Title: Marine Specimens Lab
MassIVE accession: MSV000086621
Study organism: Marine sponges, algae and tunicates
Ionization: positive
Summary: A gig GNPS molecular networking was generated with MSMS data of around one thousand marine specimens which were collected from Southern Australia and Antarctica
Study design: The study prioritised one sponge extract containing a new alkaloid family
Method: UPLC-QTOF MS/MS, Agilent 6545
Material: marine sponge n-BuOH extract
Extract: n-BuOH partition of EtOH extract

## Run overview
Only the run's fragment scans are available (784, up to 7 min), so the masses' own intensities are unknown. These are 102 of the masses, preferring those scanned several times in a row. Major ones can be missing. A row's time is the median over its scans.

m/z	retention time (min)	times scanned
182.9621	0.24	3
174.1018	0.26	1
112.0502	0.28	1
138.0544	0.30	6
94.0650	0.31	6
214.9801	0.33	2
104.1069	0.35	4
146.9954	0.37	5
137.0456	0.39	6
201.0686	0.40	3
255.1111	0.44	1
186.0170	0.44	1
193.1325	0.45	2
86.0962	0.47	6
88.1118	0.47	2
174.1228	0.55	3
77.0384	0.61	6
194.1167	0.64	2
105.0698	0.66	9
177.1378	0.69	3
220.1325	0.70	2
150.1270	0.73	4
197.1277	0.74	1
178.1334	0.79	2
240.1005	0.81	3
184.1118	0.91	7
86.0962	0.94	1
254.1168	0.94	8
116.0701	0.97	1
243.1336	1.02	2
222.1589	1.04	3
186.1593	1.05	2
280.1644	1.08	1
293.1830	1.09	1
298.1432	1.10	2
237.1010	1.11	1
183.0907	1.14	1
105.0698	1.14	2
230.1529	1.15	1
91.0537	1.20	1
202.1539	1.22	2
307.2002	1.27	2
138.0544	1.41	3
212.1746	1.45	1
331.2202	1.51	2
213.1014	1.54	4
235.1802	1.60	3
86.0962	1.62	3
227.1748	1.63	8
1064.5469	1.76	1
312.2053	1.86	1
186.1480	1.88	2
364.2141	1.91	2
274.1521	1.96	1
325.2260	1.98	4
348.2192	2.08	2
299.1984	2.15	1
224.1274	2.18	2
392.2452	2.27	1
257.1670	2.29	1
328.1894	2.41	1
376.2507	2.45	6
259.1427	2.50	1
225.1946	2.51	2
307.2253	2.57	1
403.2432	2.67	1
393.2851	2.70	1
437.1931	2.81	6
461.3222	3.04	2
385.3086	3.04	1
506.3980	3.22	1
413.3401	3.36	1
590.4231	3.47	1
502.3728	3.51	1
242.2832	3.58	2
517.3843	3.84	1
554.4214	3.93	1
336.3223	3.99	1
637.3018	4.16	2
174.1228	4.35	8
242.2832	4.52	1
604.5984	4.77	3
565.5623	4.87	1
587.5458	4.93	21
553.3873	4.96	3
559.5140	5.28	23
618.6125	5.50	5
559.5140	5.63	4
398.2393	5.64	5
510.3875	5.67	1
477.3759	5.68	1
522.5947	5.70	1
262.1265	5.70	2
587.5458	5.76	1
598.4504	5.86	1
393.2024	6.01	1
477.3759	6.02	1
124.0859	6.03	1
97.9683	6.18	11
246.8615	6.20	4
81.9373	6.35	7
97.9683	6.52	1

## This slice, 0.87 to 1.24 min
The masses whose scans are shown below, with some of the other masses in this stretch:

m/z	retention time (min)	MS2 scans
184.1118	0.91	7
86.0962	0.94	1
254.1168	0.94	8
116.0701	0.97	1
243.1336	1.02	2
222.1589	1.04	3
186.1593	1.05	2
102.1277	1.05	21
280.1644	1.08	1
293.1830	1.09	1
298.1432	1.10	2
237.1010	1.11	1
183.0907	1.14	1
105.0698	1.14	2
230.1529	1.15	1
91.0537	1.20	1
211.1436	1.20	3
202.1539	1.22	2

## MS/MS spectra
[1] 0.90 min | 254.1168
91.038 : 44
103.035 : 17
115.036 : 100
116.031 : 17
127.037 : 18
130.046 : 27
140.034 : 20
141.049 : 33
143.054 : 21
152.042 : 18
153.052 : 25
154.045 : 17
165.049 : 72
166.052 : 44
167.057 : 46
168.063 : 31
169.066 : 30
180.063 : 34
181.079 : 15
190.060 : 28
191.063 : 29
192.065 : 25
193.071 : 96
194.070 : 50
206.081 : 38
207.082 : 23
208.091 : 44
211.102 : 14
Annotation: The ion is C16H16NO2+. A better scan would help confirm this. Much of the strong signal is not assigned to this ion.

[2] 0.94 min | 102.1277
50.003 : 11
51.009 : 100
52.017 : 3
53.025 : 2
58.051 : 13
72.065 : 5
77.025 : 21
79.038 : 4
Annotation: Tentative composition C6H16N+. A better scan would help confirm this.

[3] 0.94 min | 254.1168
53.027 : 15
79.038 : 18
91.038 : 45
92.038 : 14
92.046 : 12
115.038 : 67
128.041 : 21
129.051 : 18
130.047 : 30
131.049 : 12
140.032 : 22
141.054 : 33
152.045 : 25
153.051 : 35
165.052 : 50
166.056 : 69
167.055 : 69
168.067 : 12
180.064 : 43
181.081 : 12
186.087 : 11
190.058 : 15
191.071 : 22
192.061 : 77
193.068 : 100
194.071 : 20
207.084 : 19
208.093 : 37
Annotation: Tentative composition C16H16NO2+. A better scan would help confirm this. Much of the strong signal is not assigned to this ion.

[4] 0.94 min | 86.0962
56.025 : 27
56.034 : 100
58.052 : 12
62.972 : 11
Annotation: Tentative composition C5H12N+. Much of the strong signal is not assigned to this ion.

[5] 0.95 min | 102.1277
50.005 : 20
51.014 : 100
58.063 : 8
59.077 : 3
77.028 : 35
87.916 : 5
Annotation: Tentative composition C6H16N+. A better scan would help confirm this. Much of the strong signal is not assigned to this ion.

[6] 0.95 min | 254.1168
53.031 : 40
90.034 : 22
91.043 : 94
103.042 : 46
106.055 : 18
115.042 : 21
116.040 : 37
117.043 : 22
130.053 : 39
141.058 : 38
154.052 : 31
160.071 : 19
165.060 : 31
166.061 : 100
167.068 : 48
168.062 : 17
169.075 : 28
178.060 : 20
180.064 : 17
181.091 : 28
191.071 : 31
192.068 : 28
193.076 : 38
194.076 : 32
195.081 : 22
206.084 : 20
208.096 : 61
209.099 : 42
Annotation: The ion is C16H16NO2+. A better scan would help confirm this. Much of the strong signal is not assigned to this ion.

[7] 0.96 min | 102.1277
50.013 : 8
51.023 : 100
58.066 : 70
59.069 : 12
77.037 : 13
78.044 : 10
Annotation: Ion C6H16N+, likely [M+H]+ of C6H15N; structure open.

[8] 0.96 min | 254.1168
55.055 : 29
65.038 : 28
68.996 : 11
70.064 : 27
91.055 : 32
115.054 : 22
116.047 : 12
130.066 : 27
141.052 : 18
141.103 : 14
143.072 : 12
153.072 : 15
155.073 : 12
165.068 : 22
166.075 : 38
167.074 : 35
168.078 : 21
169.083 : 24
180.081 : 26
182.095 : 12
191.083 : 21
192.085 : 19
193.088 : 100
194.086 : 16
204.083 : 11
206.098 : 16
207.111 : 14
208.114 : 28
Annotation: Ion C16H16NO2+, likely [M+H]+ of C16H15NO2; structure open.
Assigned peaks:
55.055 C4H7+
65.038 C5H5+
68.996 C3HO2+
70.064 C4H8N+
91.055 C7H7+
115.054 C9H7+
130.066 C9H8N+
165.068 C13H9+
180.081 C13H10N+
182.095 C13H12N+

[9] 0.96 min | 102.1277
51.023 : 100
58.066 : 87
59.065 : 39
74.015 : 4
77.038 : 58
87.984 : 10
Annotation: Ion C6H16N+, likely [M+H]+ of C6H15N; structure open.

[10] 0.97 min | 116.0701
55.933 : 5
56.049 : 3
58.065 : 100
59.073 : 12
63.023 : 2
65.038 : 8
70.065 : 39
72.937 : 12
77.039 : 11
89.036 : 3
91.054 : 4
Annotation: [M+H]+ of C5H9NO2, probably Proline, O=C(O)C1CCCN1. Class: Carboxylic acids and derivatives.
Assigned peaks:
58.065 C3H8N+
70.065 C4H8N+ pyrrolinium (proline/pyrrolidine immonium)
Ranked candidates for C5H9NO2 [M+H]+:
0.76 Proline, O=C(O)C1CCCN1
0.04 C[N+]1(C)CC1C(=O)[O-] (in silico)
0.20 not listed

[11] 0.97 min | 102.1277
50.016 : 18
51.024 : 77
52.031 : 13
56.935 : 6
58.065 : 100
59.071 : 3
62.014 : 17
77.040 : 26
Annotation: Ion C6H16N+, likely [M+H]+ of C6H15N; structure open.

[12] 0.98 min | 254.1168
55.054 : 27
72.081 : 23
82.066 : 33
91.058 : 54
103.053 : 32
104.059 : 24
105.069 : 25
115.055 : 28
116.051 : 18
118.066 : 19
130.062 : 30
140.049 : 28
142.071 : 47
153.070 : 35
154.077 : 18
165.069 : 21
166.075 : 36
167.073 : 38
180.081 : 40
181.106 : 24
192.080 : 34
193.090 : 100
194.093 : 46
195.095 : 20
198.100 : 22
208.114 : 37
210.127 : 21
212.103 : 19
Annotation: Ion C16H16NO2+, likely [M+H]+ of C16H15NO2; structure open.
Assigned peaks:
55.054 C4H7+
72.081 C4H10N+
82.066 C5H8N+
103.053 C8H7+
105.069 C8H9+
115.055 C9H7+
116.051 C8H6N+
118.066 C8H8N+
140.049 C10H6N+
153.070 C12H9+
165.069 C13H9+
180.081 C13H10N+
192.080 C14H10N+
210.127 C15H16N+

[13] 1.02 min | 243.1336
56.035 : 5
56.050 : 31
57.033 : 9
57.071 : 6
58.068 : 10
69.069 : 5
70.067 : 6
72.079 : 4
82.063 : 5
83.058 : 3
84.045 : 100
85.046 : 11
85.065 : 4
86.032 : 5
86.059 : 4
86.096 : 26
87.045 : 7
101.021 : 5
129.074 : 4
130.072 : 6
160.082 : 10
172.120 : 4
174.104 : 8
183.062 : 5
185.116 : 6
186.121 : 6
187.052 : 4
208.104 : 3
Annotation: Tentative composition C11H19N2O4+. Class: Carboxylic acids and derivatives.
Assigned peaks:
56.050 C3H6N+
57.033 C3H5O+
69.069 C5H9+
70.067 C4H8N+
84.045 C4H6NO+
86.096 C5H12N+
87.045 C4H7O2+
185.116 C10H17O3+
Ranked candidates:
0.07 Pyroglutamylleucine, CC(C)CC(NC(=O)C1CCC(=O)N1)C(=O)O as [M+H]+
0.06 Glu-Leu, CC(C)CC(NC(=O)C(N)CCC(=O)O)C(=O)O as [M+H-H2O]+
0.87 not listed

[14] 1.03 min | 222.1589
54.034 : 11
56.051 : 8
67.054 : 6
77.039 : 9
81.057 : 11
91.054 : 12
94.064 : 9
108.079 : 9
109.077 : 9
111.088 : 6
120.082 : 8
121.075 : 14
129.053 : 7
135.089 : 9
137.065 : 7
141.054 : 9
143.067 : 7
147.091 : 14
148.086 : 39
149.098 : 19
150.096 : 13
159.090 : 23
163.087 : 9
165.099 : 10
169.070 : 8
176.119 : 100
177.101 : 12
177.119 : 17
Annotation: Ion C12H20N3O+, likely [M+H]+ of C12H19N3O; structure open. A better scan would help confirm this.
Assigned peaks:
54.034 C3H4N+
56.051 C3H6N+
67.054 C5H7+
77.039 C6H5+
91.054 C7H7+
94.064 C6H8N+
108.079 C7H10N+
109.077 C6H9N2+
120.082 C8H10N+
121.075 C7H9N2+
147.091 C9H11N2+
148.086 C8H10N3+
163.087 C9H11N2O+
176.119 C10H14N3+
177.101 C10H13N2O+

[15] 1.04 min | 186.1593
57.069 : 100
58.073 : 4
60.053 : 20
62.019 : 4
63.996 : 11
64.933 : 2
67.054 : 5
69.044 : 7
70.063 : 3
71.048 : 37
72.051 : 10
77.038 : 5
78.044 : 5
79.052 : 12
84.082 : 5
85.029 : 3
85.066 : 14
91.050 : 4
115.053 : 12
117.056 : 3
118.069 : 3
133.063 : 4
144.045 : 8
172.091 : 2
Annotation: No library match. Tentative formulas, best first: C9H20N3O+, score 0.12. Small ions: 84.082 C5H10N+, 69.044 C3H5N2+, 57.069 C4H9+.

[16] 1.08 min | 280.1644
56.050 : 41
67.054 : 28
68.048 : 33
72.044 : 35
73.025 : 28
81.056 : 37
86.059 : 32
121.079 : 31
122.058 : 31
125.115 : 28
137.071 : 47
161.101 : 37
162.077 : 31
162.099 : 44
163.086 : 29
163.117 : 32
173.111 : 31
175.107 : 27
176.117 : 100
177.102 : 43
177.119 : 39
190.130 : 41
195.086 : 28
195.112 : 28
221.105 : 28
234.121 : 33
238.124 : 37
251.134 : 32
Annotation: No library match. Tentative formulas, best first: C14H22N3O3+, score 0.18. Small ions: 86.059 C4H8NO+, 72.044 C3H6NO+, 56.050 C3H6N+.

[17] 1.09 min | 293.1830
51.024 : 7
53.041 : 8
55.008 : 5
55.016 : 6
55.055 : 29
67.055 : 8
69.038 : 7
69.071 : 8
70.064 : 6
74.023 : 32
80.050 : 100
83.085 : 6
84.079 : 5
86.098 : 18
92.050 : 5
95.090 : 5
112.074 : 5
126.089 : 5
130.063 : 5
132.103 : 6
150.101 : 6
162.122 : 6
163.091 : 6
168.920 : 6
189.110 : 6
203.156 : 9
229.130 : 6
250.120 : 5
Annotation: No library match. Tentative formulas, best first: C16H25N2O3+, score 0.13. Small ions: 132.103 C6H14NO2+, 92.050 C6H6N+, 84.079 C5H10N+, 83.085 C6H11+, 80.050 C5H6N+, 74.023 C2H4NO2+, 70.064 C4H8N+, 67.055 C5H7+, 55.055 C4H7+, 51.024 C4H3+.

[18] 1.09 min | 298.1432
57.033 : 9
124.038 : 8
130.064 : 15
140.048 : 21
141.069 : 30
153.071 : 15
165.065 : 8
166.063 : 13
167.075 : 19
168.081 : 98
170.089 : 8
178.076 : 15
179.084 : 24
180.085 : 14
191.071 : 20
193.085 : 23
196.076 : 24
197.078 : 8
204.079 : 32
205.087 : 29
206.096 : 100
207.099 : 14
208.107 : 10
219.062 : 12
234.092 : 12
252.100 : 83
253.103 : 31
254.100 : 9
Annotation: Ion C18H20NO3+, likely [M+H]+ of C18H19NO3; structure open. A better scan would help confirm this.
Assigned peaks:
57.033 C3H5O+
124.038 C6H6NO2+
130.064 C9H8N+
140.048 C10H6N+
141.069 C11H9+
153.071 C12H9+
168.081 C12H10N+
191.071 C11H11O3+
193.085 C11H13O3+
196.076 C13H10NO+
205.087 C12H13O3+
206.096 C15H12N+
234.092 C16H12NO+
252.100 C16H14NO2+

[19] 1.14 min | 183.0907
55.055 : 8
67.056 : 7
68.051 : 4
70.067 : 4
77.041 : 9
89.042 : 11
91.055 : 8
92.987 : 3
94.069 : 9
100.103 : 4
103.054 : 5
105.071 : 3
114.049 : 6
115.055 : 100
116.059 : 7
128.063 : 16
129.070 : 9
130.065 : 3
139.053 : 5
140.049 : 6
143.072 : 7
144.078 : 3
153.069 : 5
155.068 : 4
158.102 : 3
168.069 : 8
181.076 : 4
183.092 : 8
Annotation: Ion C12H11N2+, likely [M+H]+ of C12H10N2; structure open.
Assigned peaks:
55.055 C4H7+
91.055 C7H7+
103.054 C8H7+
115.055 C9H7+
129.070 C10H9+
139.053 C11H7+
140.049 C10H6N+
183.092 C12H11N2+ (precursor)
Ranked candidates for C12H10N2 [M+H]+:
0.09 Harman, Cc1nccc2c1[nH]c1ccccc12
0.05 Marinoquinoline A, Cc1nc2ccccc2c2cc[nH]c12
0.86 not listed

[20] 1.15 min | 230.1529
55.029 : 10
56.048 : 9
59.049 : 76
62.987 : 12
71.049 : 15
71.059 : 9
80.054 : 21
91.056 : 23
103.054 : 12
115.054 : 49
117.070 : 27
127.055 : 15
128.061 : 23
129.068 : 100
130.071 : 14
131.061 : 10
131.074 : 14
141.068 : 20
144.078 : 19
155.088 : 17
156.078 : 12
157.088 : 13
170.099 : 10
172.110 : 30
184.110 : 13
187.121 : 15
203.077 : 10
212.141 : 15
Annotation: Ion C15H20NO+, likely [M+H]+ of C15H19NO; structure open.
Assigned peaks:
56.048 C3H6N+
59.049 C3H7O+
71.049 C4H7O+
103.054 C8H7+
115.054 C9H7+
117.070 C9H9+
127.055 C10H7+
129.068 C10H9+
141.068 C11H9+
212.141 C15H18N+

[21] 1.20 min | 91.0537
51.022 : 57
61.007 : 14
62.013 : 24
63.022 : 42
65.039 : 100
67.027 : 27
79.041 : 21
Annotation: The ion is C7H7+.
Assigned peaks:
51.022 C4H3+
63.022 C5H3+
65.039 C5H5+

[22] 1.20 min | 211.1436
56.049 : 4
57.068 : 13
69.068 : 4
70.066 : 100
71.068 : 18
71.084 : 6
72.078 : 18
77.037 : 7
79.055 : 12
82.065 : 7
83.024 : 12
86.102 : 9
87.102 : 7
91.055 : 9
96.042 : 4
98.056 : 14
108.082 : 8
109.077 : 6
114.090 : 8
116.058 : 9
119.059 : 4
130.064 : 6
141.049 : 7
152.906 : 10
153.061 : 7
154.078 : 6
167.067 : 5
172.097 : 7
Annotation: The ion is C11H19N2O2+. Class: Carboxylic acids and derivatives.
Assigned peaks:
56.049 C3H6N+
57.068 C4H9+
70.066 C4H8N+
79.055 C6H7+
82.065 C5H8N+
83.024 C3H3N2O+
91.055 C7H7+
109.077 C6H9N2+
130.064 C9H8N+

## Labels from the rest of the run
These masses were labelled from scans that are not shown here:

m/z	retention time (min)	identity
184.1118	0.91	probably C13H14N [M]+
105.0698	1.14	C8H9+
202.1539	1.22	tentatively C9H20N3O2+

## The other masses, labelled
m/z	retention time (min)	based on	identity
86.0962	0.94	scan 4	tentatively C5H12N+ (the spectrum may be mixed)
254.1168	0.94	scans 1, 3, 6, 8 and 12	probably C16H15NO2 [M+H]+
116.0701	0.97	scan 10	likely Proline, C5H9NO2 [M+H]+
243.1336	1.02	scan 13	tentatively C11H19N2O4+
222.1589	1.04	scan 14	probably C12H19N3O [M+H]+
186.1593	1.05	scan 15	no label
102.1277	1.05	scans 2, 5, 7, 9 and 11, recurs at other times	probably C6H15N [M+H]+ (perhaps background, or a peak's tail)
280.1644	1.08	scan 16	no label
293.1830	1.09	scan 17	no label
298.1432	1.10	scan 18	probably C18H19NO3 [M+H]+
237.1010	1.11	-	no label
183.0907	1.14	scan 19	probably C12H10N2 [M+H]+
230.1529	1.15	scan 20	probably C15H19NO [M+H]+
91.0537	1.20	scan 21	C7H7+
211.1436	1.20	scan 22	C11H19N2O2+